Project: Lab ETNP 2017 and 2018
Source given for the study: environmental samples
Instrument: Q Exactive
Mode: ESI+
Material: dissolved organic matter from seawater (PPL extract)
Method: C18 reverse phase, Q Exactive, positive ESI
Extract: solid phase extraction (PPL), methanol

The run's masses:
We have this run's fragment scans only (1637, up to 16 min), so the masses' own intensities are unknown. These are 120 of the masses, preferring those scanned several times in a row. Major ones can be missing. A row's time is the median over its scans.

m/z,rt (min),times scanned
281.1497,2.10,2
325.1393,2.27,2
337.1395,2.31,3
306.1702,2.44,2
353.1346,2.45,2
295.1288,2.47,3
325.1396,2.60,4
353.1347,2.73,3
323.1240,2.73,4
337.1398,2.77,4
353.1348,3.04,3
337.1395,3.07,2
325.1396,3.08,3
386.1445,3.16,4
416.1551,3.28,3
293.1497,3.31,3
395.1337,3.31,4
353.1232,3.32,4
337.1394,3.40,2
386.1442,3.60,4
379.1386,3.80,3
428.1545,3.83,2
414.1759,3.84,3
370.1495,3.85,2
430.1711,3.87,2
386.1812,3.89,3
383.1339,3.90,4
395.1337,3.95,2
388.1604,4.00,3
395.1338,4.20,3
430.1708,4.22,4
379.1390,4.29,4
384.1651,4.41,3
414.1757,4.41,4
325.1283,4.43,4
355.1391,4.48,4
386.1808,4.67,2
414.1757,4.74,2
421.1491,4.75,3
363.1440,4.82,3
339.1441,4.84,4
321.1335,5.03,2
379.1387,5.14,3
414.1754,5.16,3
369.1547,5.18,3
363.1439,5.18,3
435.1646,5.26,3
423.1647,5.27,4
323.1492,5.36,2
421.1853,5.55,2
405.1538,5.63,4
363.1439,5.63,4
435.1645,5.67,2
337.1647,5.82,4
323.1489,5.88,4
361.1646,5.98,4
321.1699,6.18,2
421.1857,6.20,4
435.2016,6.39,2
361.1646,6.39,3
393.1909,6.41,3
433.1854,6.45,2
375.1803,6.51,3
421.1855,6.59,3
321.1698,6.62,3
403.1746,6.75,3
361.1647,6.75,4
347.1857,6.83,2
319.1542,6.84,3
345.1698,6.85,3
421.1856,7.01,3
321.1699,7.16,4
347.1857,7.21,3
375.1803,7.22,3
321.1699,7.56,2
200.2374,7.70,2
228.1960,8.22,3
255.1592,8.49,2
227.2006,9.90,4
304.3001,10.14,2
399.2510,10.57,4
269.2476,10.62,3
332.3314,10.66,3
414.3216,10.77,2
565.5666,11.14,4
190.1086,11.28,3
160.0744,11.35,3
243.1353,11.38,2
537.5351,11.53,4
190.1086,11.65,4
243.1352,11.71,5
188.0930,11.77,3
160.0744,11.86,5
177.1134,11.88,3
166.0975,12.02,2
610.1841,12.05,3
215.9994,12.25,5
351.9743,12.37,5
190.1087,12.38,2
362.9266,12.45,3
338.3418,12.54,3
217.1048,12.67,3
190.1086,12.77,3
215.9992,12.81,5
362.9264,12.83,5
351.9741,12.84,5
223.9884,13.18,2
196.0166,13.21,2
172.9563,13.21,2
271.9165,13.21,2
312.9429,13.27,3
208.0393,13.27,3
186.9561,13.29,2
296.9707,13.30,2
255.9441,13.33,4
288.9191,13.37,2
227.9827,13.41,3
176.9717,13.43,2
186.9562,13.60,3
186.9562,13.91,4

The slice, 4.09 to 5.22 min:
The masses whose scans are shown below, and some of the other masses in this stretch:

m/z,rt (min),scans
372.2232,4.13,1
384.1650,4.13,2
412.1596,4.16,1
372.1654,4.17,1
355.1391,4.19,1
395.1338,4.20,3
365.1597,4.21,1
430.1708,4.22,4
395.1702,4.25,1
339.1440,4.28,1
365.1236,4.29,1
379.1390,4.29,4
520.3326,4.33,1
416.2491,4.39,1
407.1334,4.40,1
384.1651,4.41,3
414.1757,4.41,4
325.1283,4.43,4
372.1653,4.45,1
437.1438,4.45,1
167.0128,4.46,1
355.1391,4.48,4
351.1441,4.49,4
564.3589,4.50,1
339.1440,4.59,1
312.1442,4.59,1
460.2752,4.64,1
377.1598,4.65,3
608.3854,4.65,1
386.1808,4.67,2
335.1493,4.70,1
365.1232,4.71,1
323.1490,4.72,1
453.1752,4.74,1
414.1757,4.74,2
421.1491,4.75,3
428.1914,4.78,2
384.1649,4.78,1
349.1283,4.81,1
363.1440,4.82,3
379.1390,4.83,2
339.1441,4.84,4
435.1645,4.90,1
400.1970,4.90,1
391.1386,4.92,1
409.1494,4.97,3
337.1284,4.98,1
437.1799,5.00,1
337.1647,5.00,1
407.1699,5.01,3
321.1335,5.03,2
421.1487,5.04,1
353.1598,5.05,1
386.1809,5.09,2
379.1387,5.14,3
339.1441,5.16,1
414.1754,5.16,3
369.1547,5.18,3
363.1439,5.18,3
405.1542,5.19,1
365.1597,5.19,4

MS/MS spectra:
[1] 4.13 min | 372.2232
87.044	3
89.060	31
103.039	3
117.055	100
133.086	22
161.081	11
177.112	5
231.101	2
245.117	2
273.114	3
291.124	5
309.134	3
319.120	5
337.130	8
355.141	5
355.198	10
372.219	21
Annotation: [M+NH4]+ of C15H30O9; a weak lead is COC(=O)COCCOCCOCCOCCOCCOCCO or something close to it. Likely class: Carboxylic acids and derivatives.
Peak formulas, by exact mass:
- 89.060: C4H9O2+
- 117.055: C5H9O3+
- 133.086: C6H13O3+
- 161.081: C7H13O4+
- 177.112: C8H17O4+ (loss of C7H17NO5)
- 372.219: precursor
Possible structures for C15H30O9 [M+NH4]+ (probability):
- COC(=O)COCCOCCOCCOCCOCCOCCO (17%)
- O=C(O)CCOCCOCCOCCOCCOCCOCCO (4%)
- not listed (79%)

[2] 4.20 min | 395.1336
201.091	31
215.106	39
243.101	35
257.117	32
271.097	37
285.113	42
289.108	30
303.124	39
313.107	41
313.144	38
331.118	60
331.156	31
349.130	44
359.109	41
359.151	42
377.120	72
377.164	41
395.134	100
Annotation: Likely formula C19H22O9 ([M+H]+, ion C19H23O9+).
Peak formulas, by exact mass:
- 201.091: C13H13O2+ (loss of C6H10O7)
- 215.106: C14H15O2+ (loss of C5H8O7)
- 243.101: C15H15O3+ (loss of C4H8O6)
- 257.117: C16H17O3+ (loss of C3H6O6)
- 271.097: C16H15O4+ (loss of C3H8O5)
- 285.113: C17H17O4+ (loss of C2H6O5)
- 289.108: C16H17O5+ (loss of C3H6O4)
- 303.124: C17H19O5+ (loss of C2H4O4)
- 313.107: C18H17O5+
- 331.118: C18H19O6+ (loss of CH2O2 + H2O)
- 395.134: precursor

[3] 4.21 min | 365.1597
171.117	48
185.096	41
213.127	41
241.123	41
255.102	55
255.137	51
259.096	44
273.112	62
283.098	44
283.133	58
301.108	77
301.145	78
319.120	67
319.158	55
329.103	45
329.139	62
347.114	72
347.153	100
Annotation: Neutral losses: 2 H2O to 329.139, CH2O2 + H2O to 301.145, C6H12O6 to 185.096. Fragments with one fitting formula: 171.117 C13H15+.

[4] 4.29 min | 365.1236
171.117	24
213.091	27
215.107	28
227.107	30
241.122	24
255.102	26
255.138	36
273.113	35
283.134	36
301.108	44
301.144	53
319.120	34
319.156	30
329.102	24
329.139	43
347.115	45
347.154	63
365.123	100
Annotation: The ion is C18H21O8+. May be an in-source fragment.
Peak formulas, by exact mass:
- 171.117: C13H15+ (loss of C5H6O8)
- 213.091: C14H13O2+ (loss of C4H8O6)
- 215.107: C14H15O2+ (loss of C4H6O6)
- 227.107: C15H15O2+ (loss of C3H6O6)
- 241.122: C16H17O2+ (loss of C2H4O6)
- 255.102: C16H15O3+ (loss of C2H6O5)
- 301.108: C17H17O5+ (loss of CH2O2 + H2O)
- 329.102: C18H17O6+ (loss of 2 H2O)
- 365.123: precursor

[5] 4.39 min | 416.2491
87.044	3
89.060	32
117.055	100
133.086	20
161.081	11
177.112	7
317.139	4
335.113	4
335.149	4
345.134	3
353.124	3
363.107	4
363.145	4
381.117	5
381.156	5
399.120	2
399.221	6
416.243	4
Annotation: [M+NH4]+ of C17H34O10; a weak lead is COC(=O)COCCOCCOCCOCCOCCOCCOCCO or something close to it. Likely class: Carboxylic acids and derivatives.
Peak formulas, by exact mass:
- 89.060: C4H9O2+
- 117.055: C5H9O3+
- 133.086: C6H13O3+
- 161.081: C7H13O4+
- 177.112: C8H17O4+
Possible structures for C17H34O10 [M+NH4]+ (probability):
- COC(=O)COCCOCCOCCOCCOCCOCCOCCO (38%)
- not listed (62%)

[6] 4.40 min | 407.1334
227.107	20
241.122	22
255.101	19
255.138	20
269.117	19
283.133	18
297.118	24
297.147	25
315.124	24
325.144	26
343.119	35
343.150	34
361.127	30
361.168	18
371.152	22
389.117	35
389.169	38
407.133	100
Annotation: Best ion formula, uncertain: C20H23O9+. A better scan would help confirm this.
Peak formulas, by exact mass:
- 227.107: C15H15O2+ (loss of C5H8O7)
- 241.122: C16H17O2+ (loss of C4H6O7)
- 255.101: C16H15O3+ (loss of C4H8O6)
- 255.138: C17H19O2+ (loss of C3H4O7)
- 269.117: C17H17O3+ (loss of C3H6O6)
- 283.133: C18H19O3+ (loss of C2H4O6)
- 315.124: C18H19O5+ (loss of C2H4O4)
- 407.133: precursor

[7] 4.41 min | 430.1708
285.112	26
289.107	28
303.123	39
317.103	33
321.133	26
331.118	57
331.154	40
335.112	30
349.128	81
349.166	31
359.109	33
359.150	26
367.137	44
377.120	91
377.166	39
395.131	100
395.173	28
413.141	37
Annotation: Likely formula C19H24O10 ([M+NH4]+, ion C19H28NO10+). A better scan would help confirm this.
Peak formulas, by exact mass:
- 285.112: C17H17O4+
- 289.107: C16H17O5+
- 303.123: C17H19O5+
- 317.103: C17H17O6+
- 321.133: C17H21O6+ (loss of C2H7NO4)
- 331.118: C18H19O6+
- 335.112: C17H19O7+
- 349.128: C18H21O7+

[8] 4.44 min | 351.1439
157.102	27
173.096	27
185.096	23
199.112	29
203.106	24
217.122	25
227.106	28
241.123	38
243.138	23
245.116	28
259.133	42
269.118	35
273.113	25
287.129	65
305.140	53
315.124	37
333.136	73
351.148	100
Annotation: Neutral losses: 2 H2O to 315.124, CH2O2 + H2O to 287.129. Fragments with one fitting formula: 157.102 C12H13+.

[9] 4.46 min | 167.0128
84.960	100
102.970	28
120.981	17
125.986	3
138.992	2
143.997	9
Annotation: Likely inorganic or metal-containing ion.

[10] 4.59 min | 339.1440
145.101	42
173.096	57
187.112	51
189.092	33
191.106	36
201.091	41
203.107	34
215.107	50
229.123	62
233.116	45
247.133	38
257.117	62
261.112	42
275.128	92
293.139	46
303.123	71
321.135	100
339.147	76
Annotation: Neutral losses: 2 H2O to 303.123, CH2O2 to 293.139, CH2O2 + H2O to 275.128. Fragments with one fitting formula: 145.101 C11H13+.

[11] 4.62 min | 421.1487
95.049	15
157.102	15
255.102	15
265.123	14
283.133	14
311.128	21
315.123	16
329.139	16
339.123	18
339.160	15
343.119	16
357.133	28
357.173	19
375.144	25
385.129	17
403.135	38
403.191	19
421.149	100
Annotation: The ion is C21H25O9+.
Peak formulas, by exact mass:
- 95.049: C6H7O+
- 157.102: C12H13+
- 255.102: C16H15O3+ (loss of C5H10O6)
- 265.123: C18H17O2+ (loss of C3H8O7)
- 283.133: C18H19O3+ (loss of C3H6O6)
- 311.128: C19H19O4+ (loss of C2H6O5)
- 315.123: C18H19O5+ (loss of C3H6O4)
- 329.139: C19H21O5+ (loss of C2H4O4)
- 339.123: C20H19O5+
- 343.119: C19H19O6+ (loss of C2H6O3)
- 357.133: C20H21O6+ (loss of CH2O2 + H2O)
- 375.144: C20H23O7+ (loss of CH2O2)
- 385.129: C21H21O7+ (loss of 2 H2O)
- 421.149: precursor

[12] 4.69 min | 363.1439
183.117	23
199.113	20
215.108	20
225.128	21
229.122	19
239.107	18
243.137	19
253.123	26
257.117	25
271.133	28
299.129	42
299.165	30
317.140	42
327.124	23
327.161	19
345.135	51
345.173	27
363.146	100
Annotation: Likely formula C19H22O7 ([M+H]+, ion C19H23O7+).
Peak formulas, by exact mass:
- 183.117: C14H15+ (loss of C5H8O7)
- 215.108: C14H15O2+ (loss of C5H8O5)
- 225.128: C16H17O+ (loss of C3H6O6)
- 229.122: C15H17O2+ (loss of C4H6O5)
- 239.107: C16H15O2+ (loss of C3H8O5)
- 243.137: C16H19O2+ (loss of C3H4O5)
- 253.123: C17H17O2+ (loss of C2H6O5)
- 257.117: C16H17O3+ (loss of C3H6O4)
- 271.133: C17H19O3+ (loss of C2H4O4)
- 299.129: C18H19O4+ (loss of CH2O2 + H2O)
- 317.140: C18H21O5+ (loss of CH2O2)
- 327.124: C19H19O5+ (loss of 2 H2O)
- 363.146: precursor

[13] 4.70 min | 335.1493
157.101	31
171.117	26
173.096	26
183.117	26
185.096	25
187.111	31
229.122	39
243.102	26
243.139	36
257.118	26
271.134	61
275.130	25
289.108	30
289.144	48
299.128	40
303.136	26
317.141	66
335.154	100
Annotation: Neutral losses: 2 H2O to 299.128, CH2O2 to 289.144, C2H6O to 289.108, CH2O2 + H2O to 271.134. Fragments with one fitting formula: 171.117 C13H15+, 157.101 C12H13+.

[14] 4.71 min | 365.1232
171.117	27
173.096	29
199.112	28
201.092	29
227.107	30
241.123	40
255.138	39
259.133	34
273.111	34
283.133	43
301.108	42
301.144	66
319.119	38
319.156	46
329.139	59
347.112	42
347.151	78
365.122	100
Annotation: Best ion formula, uncertain: C18H21O8+. A better scan would help confirm this.
Peak formulas, by exact mass:
- 171.117: C13H15+ (loss of C5H6O8)
- 173.096: C12H13O+ (loss of C6H8O7)
- 199.112: C14H15O+ (loss of C4H6O7)
- 201.092: C13H13O2+ (loss of C5H8O6)
- 227.107: C15H15O2+ (loss of C3H6O6)
- 241.123: C16H17O2+ (loss of C2H4O6)
- 259.133: C16H19O3+ (loss of C2H2O5)
- 301.108: C17H17O5+ (loss of CH2O2 + H2O)
- 319.119: C17H19O6+ (loss of CH2O2)
- 347.112: C18H19O7+ (loss of H2O)
- 365.122: precursor

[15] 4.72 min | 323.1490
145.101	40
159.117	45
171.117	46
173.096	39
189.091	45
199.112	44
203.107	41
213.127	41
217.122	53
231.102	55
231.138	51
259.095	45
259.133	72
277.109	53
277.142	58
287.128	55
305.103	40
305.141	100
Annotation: Neutral losses: 2 H2O to 287.128, CH2O2 + H2O to 259.133. Fragments with one fitting formula: 171.117 C13H15+, 159.117 C12H15+, 145.101 C11H13+.

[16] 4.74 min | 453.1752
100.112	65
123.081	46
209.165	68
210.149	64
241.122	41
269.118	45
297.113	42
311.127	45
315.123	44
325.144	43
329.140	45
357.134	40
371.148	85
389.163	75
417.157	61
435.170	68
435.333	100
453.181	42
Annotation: Best ion formula, uncertain: C22H29O10+.
Peak formulas, by exact mass:
- 123.081: C8H11O+
- 241.122: C16H17O2+
- 269.118: C17H17O3+ (loss of C5H12O7)
- 311.127: C19H19O4+
- 315.123: C18H19O5+ (loss of C4H10O5)
- 325.144: C20H21O4+
- 329.140: C19H21O5+ (loss of C3H8O5)
- 357.134: C20H21O6+
- 371.148: C21H23O6+
- 453.181: precursor

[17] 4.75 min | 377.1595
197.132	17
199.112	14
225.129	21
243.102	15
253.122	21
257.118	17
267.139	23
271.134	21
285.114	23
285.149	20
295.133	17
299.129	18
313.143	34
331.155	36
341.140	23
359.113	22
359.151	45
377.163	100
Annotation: Neutral losses: 2 H2O to 341.140, CH2O2 to 331.155, CH2O2 + H2O to 313.143.

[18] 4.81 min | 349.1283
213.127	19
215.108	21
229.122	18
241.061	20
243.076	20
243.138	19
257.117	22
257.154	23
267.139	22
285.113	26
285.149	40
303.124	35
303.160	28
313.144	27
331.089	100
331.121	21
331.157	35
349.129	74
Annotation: Best ion formula, uncertain: C18H21O7+.
Peak formulas, by exact mass:
- 213.127: C15H17O+ (loss of C3H4O6)
- 215.108: C14H15O2+ (loss of C4H6O5)
- 229.122: C15H17O2+ (loss of C3H4O5)
- 243.138: C16H19O2+ (loss of C2H2O5)
- 257.117: C16H17O3+ (loss of C2H4O4)
- 285.113: C17H17O4+ (loss of CH2O2 + H2O)
- 303.124: C17H19O5+ (loss of CH2O2)
- 349.129: precursor

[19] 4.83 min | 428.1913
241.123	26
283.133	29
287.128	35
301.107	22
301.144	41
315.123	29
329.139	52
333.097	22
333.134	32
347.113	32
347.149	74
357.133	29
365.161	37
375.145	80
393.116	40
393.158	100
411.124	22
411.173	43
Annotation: Likely formula C20H26O9 ([M+NH4]+, ion C20H30NO9+).
Peak formulas, by exact mass:
- 283.133: C18H19O3+
- 287.128: C17H19O4+
- 301.107: C17H17O5+
- 301.144: C18H21O4+
- 315.123: C18H19O5+
- 329.139: C19H21O5+
- 333.097: C17H17O7+
- 333.134: C18H21O6+
- 347.113: C18H19O7+
- 347.149: C19H23O6+
- 357.133: C20H21O6+
- 375.145: C20H23O7+ (loss of 2 H2O + NH3)

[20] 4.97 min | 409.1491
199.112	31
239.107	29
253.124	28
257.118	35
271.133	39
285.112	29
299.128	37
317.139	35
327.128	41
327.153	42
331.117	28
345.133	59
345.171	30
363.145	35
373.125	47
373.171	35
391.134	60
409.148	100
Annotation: The ion is C20H25O9+.
Peak formulas, by exact mass:
- 199.112: C14H15O+
- 239.107: C16H15O2+ (loss of C4H10O7)
- 257.118: C16H17O3+ (loss of C4H8O6)
- 271.133: C17H19O3+ (loss of C3H6O6)
- 285.112: C17H17O4+ (loss of C3H8O5)
- 299.128: C18H19O4+ (loss of C2H6O5)
- 317.139: C18H21O5+ (loss of C2H4O4)
- 331.117: C18H19O6+ (loss of C2H6O3)
- 345.133: C19H21O6+ (loss of CH2O2 + H2O)
- 363.145: C19H23O7+ (loss of CH2O2)
- 409.148: precursor

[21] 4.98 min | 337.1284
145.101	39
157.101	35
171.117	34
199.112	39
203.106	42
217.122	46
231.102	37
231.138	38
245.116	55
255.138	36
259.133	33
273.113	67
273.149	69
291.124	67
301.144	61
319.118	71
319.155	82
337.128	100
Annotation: The ion is C17H21O7+.
Peak formulas, by exact mass:
- 145.101: C11H13+ (loss of C6H8O7)
- 157.101: C12H13+ (loss of C5H8O7)
- 171.117: C13H15+ (loss of C4H6O7)
- 199.112: C14H15O+ (loss of C3H6O6)
- 203.106: C13H15O2+ (loss of C4H6O5)
- 217.122: C14H17O2+ (loss of C3H4O5)
- 231.102: C14H15O3+ (loss of C3H6O4)
- 231.138: C15H19O2+ (loss of C2H2O5)
- 259.133: C16H19O3+ (loss of CH2O4)
- 273.113: C16H17O4+ (loss of CH2O2 + H2O)
- 291.124: C16H19O5+ (loss of CH2O2)
- 319.118: C17H19O6+ (loss of H2O)
- 337.128: precursor

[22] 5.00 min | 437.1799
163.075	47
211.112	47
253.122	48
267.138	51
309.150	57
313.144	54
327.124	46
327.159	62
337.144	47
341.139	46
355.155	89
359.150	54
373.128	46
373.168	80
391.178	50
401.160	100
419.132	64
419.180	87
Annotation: Likely formula C22H28O9 ([M+H]+, ion C22H29O9+).
Peak formulas, by exact mass:
- 163.075: C10H11O2+
- 211.112: C15H15O+
- 253.122: C17H17O2+ (loss of C5H12O7)
- 267.138: C18H19O2+ (loss of C4H10O7)
- 309.150: C20H21O3+
- 313.144: C19H21O4+ (loss of C3H8O5)
- 327.159: C20H23O4+ (loss of C2H6O5)
- 337.144: C21H21O4+
- 341.139: C20H21O5+
- 355.155: C21H23O5+
- 359.150: C20H23O6+ (loss of C2H6O3)
- 373.128: C20H21O7+
- 401.160: C22H25O7+ (loss of 2 H2O)

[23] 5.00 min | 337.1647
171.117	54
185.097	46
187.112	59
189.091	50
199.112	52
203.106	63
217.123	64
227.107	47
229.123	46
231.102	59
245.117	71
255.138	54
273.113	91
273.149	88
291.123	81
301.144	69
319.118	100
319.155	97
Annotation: Likely formula C18H24O6 ([M+H]+, ion C18H25O6+).
Peak formulas, by exact mass:
- 171.117: C13H15+ (loss of C5H10O6)
- 185.097: C13H13O+ (loss of C5H12O5)
- 187.112: C13H15O+ (loss of C5H10O5)
- 189.091: C12H13O2+ (loss of C6H12O4)
- 199.112: C14H15O+ (loss of C4H10O5)
- 203.106: C13H15O2+ (loss of C5H10O4)
- 217.123: C14H17O2+ (loss of C4H8O4)
- 227.107: C15H15O2+
- 229.123: C15H17O2+ (loss of C3H8O4)
- 231.102: C14H15O3+ (loss of C4H10O3)
- 245.117: C15H17O3+ (loss of C3H8O3)
- 255.138: C17H19O2+
- 273.113: C16H17O4+
- 273.149: C17H21O3+ (loss of CH2O2 + H2O)
- 291.123: C16H19O5+ (loss of C2H6O)
- 301.144: C18H21O4+ (loss of 2 H2O)
- 319.155: C18H23O5+ (loss of H2O)

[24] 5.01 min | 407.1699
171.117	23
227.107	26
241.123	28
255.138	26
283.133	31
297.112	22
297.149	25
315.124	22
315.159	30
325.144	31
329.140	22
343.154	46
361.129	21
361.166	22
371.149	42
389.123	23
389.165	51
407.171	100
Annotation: Likely formula C21H26O8 ([M+H]+, ion C21H27O8+).
Peak formulas, by exact mass:
- 171.117: C13H15+
- 227.107: C15H15O2+ (loss of C6H12O6)
- 241.123: C16H17O2+ (loss of C5H10O6)
- 255.138: C17H19O2+ (loss of C4H8O6)
- 283.133: C18H19O3+ (loss of C3H8O5)
- 297.112: C18H17O4+
- 297.149: C19H21O3+ (loss of C2H6O5)
- 315.124: C18H19O5+ (loss of C3H8O3)
- 315.159: C19H23O4+ (loss of C2H4O4)
- 325.144: C20H21O4+
- 329.140: C19H21O5+ (loss of C2H6O3)
- 343.154: C20H23O5+ (loss of CH2O2 + H2O)
- 361.129: C19H21O7+ (loss of C2H6O)
- 371.149: C21H23O6+ (loss of 2 H2O)
- 407.171: precursor

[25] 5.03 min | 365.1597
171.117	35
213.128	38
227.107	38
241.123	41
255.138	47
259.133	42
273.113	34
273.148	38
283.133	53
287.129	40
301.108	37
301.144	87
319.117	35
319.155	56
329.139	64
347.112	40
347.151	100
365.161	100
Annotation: Likely formula C19H24O7 ([M+H]+, ion C19H25O7+).
Peak formulas, by exact mass:
- 171.117: C13H15+ (loss of C6H10O7)
- 213.128: C15H17O+ (loss of C4H8O6)
- 227.107: C15H15O2+ (loss of C4H10O5)
- 241.123: C16H17O2+ (loss of C3H8O5)
- 255.138: C17H19O2+ (loss of C2H6O5)
- 259.133: C16H19O3+ (loss of C3H6O4)
- 273.113: C16H17O4+ (loss of C3H8O3)
- 283.133: C18H19O3+
- 287.129: C17H19O4+ (loss of C2H6O3)
- 301.108: C17H17O5+
- 301.144: C18H21O4+ (loss of CH2O2 + H2O)
- 319.117: C17H19O6+ (loss of C2H6O)
- 319.155: C18H23O5+ (loss of CH2O2)
- 329.139: C19H21O5+ (loss of 2 H2O)
- 365.161: precursor

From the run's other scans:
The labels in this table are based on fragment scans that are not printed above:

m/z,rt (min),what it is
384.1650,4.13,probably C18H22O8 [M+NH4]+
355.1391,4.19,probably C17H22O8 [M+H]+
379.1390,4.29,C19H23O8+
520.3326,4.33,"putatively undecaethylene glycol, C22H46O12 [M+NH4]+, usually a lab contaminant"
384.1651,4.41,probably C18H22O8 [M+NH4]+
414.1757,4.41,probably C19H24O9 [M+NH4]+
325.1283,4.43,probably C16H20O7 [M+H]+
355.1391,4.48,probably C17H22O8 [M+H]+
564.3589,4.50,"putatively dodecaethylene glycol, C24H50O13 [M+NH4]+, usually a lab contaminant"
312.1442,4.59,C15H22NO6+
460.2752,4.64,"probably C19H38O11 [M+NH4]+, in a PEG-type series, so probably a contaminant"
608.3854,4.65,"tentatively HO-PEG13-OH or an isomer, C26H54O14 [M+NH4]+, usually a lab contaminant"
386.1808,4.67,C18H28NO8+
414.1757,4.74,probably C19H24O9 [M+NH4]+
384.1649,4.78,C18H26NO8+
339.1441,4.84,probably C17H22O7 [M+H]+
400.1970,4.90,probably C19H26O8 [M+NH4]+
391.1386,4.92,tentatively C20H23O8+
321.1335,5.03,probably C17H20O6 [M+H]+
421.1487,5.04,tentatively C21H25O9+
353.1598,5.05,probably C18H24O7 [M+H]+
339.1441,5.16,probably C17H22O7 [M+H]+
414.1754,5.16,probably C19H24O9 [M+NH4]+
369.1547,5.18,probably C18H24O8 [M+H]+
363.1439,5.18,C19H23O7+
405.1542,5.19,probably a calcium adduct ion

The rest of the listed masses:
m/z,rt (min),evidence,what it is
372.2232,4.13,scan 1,"tentatively COC(=O)COCCOCCOCCOCCOCCOCCO or an isomer, C15H30O9 [M+NH4]+, usually a lab contaminant"
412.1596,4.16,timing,probably [M+NH4]+ of the molecule that gives 395.1338 (C19H22O9)
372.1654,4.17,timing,probably [M+NH4]+ of the molecule that gives 355.1391 (C17H22O8)
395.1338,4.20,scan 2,probably C19H22O9 [M+H]+
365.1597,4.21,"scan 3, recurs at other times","unassigned (perhaps background, or a peak's tail)"
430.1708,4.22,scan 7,probably C19H24O10 [M+NH4]+
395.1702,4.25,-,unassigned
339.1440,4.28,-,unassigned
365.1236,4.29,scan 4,probably C18H21O8+
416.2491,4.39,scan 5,"tentatively COC(=O)COCCOCCOCCOCCOCCOCCOCCO or an isomer, C17H34O10 [M+NH4]+, usually a lab contaminant"
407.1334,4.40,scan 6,tentatively C20H23O9+
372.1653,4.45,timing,probably [M+NH4]+ of the molecule that gives 355.1391 (C17H22O8)
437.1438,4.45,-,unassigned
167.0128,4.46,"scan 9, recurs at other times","probably an inorganic or metal-containing ion (perhaps background, or a peak's tail)"
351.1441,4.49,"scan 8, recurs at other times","unassigned (perhaps background, or a peak's tail)"
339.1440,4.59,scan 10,unassigned
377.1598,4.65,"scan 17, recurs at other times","unassigned (perhaps background, or a peak's tail)"
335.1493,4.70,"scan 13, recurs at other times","unassigned (perhaps background, or a peak's tail)"
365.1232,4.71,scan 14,tentatively C18H21O8+
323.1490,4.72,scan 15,unassigned
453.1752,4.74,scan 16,tentatively C22H29O10+
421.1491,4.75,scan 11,C21H25O9+
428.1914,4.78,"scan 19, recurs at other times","probably C20H26O9 [M+NH4]+ (perhaps background, or a peak's tail)"
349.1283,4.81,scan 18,tentatively C18H21O7+
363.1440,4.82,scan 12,probably C19H22O7 [M+H]+
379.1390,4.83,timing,probably [M+H-H2O]+ of the molecule that gives 414.1757 (C19H24O9)
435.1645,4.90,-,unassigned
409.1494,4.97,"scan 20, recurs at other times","C20H25O9+ (perhaps background, or a peak's tail)"
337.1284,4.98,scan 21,C17H21O7+
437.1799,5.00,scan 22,probably C22H28O9 [M+H]+
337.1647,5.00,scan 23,probably C18H24O6 [M+H]+
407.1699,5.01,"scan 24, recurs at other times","probably C21H26O8 [M+H]+ (perhaps background, or a peak's tail)"
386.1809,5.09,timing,probably [M+NH4]+ of the molecule that gives 369.1547 (C18H24O8)
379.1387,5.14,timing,probably [M+H-H2O]+ of the molecule that gives 414.1754 (C19H24O9)
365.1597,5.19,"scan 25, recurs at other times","probably C19H24O7 [M+H]+ (perhaps background, or a peak's tail)"

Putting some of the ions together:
- At 4.19 min, 2 masses probably come from one molecule, C17H22O8: 355.1391 [M+H]+ and 372.1654 [M+NH4]+.
- At 4.20 min, 2 masses probably come from one molecule, C19H22O9: 395.1338 [M+H]+ and 412.1596 [M+NH4]+.
- At 4.48 min, 2 masses probably come from one molecule, C17H22O8: 355.1391 [M+H]+ and 372.1653 [M+NH4]+.
- At 4.74 min, 2 masses probably come from one molecule, C19H24O9: 414.1757 [M+NH4]+ and 379.1390 [M+H-H2O]+.
- At 5.16 min, 2 masses probably come from one molecule, C19H24O9: 414.1754 [M+NH4]+ and 379.1387 [M+H-H2O]+.
- At 5.18 min, 2 masses probably come from one molecule, C18H24O8: 369.1547 [M+H]+ and 386.1809 [M+NH4]+.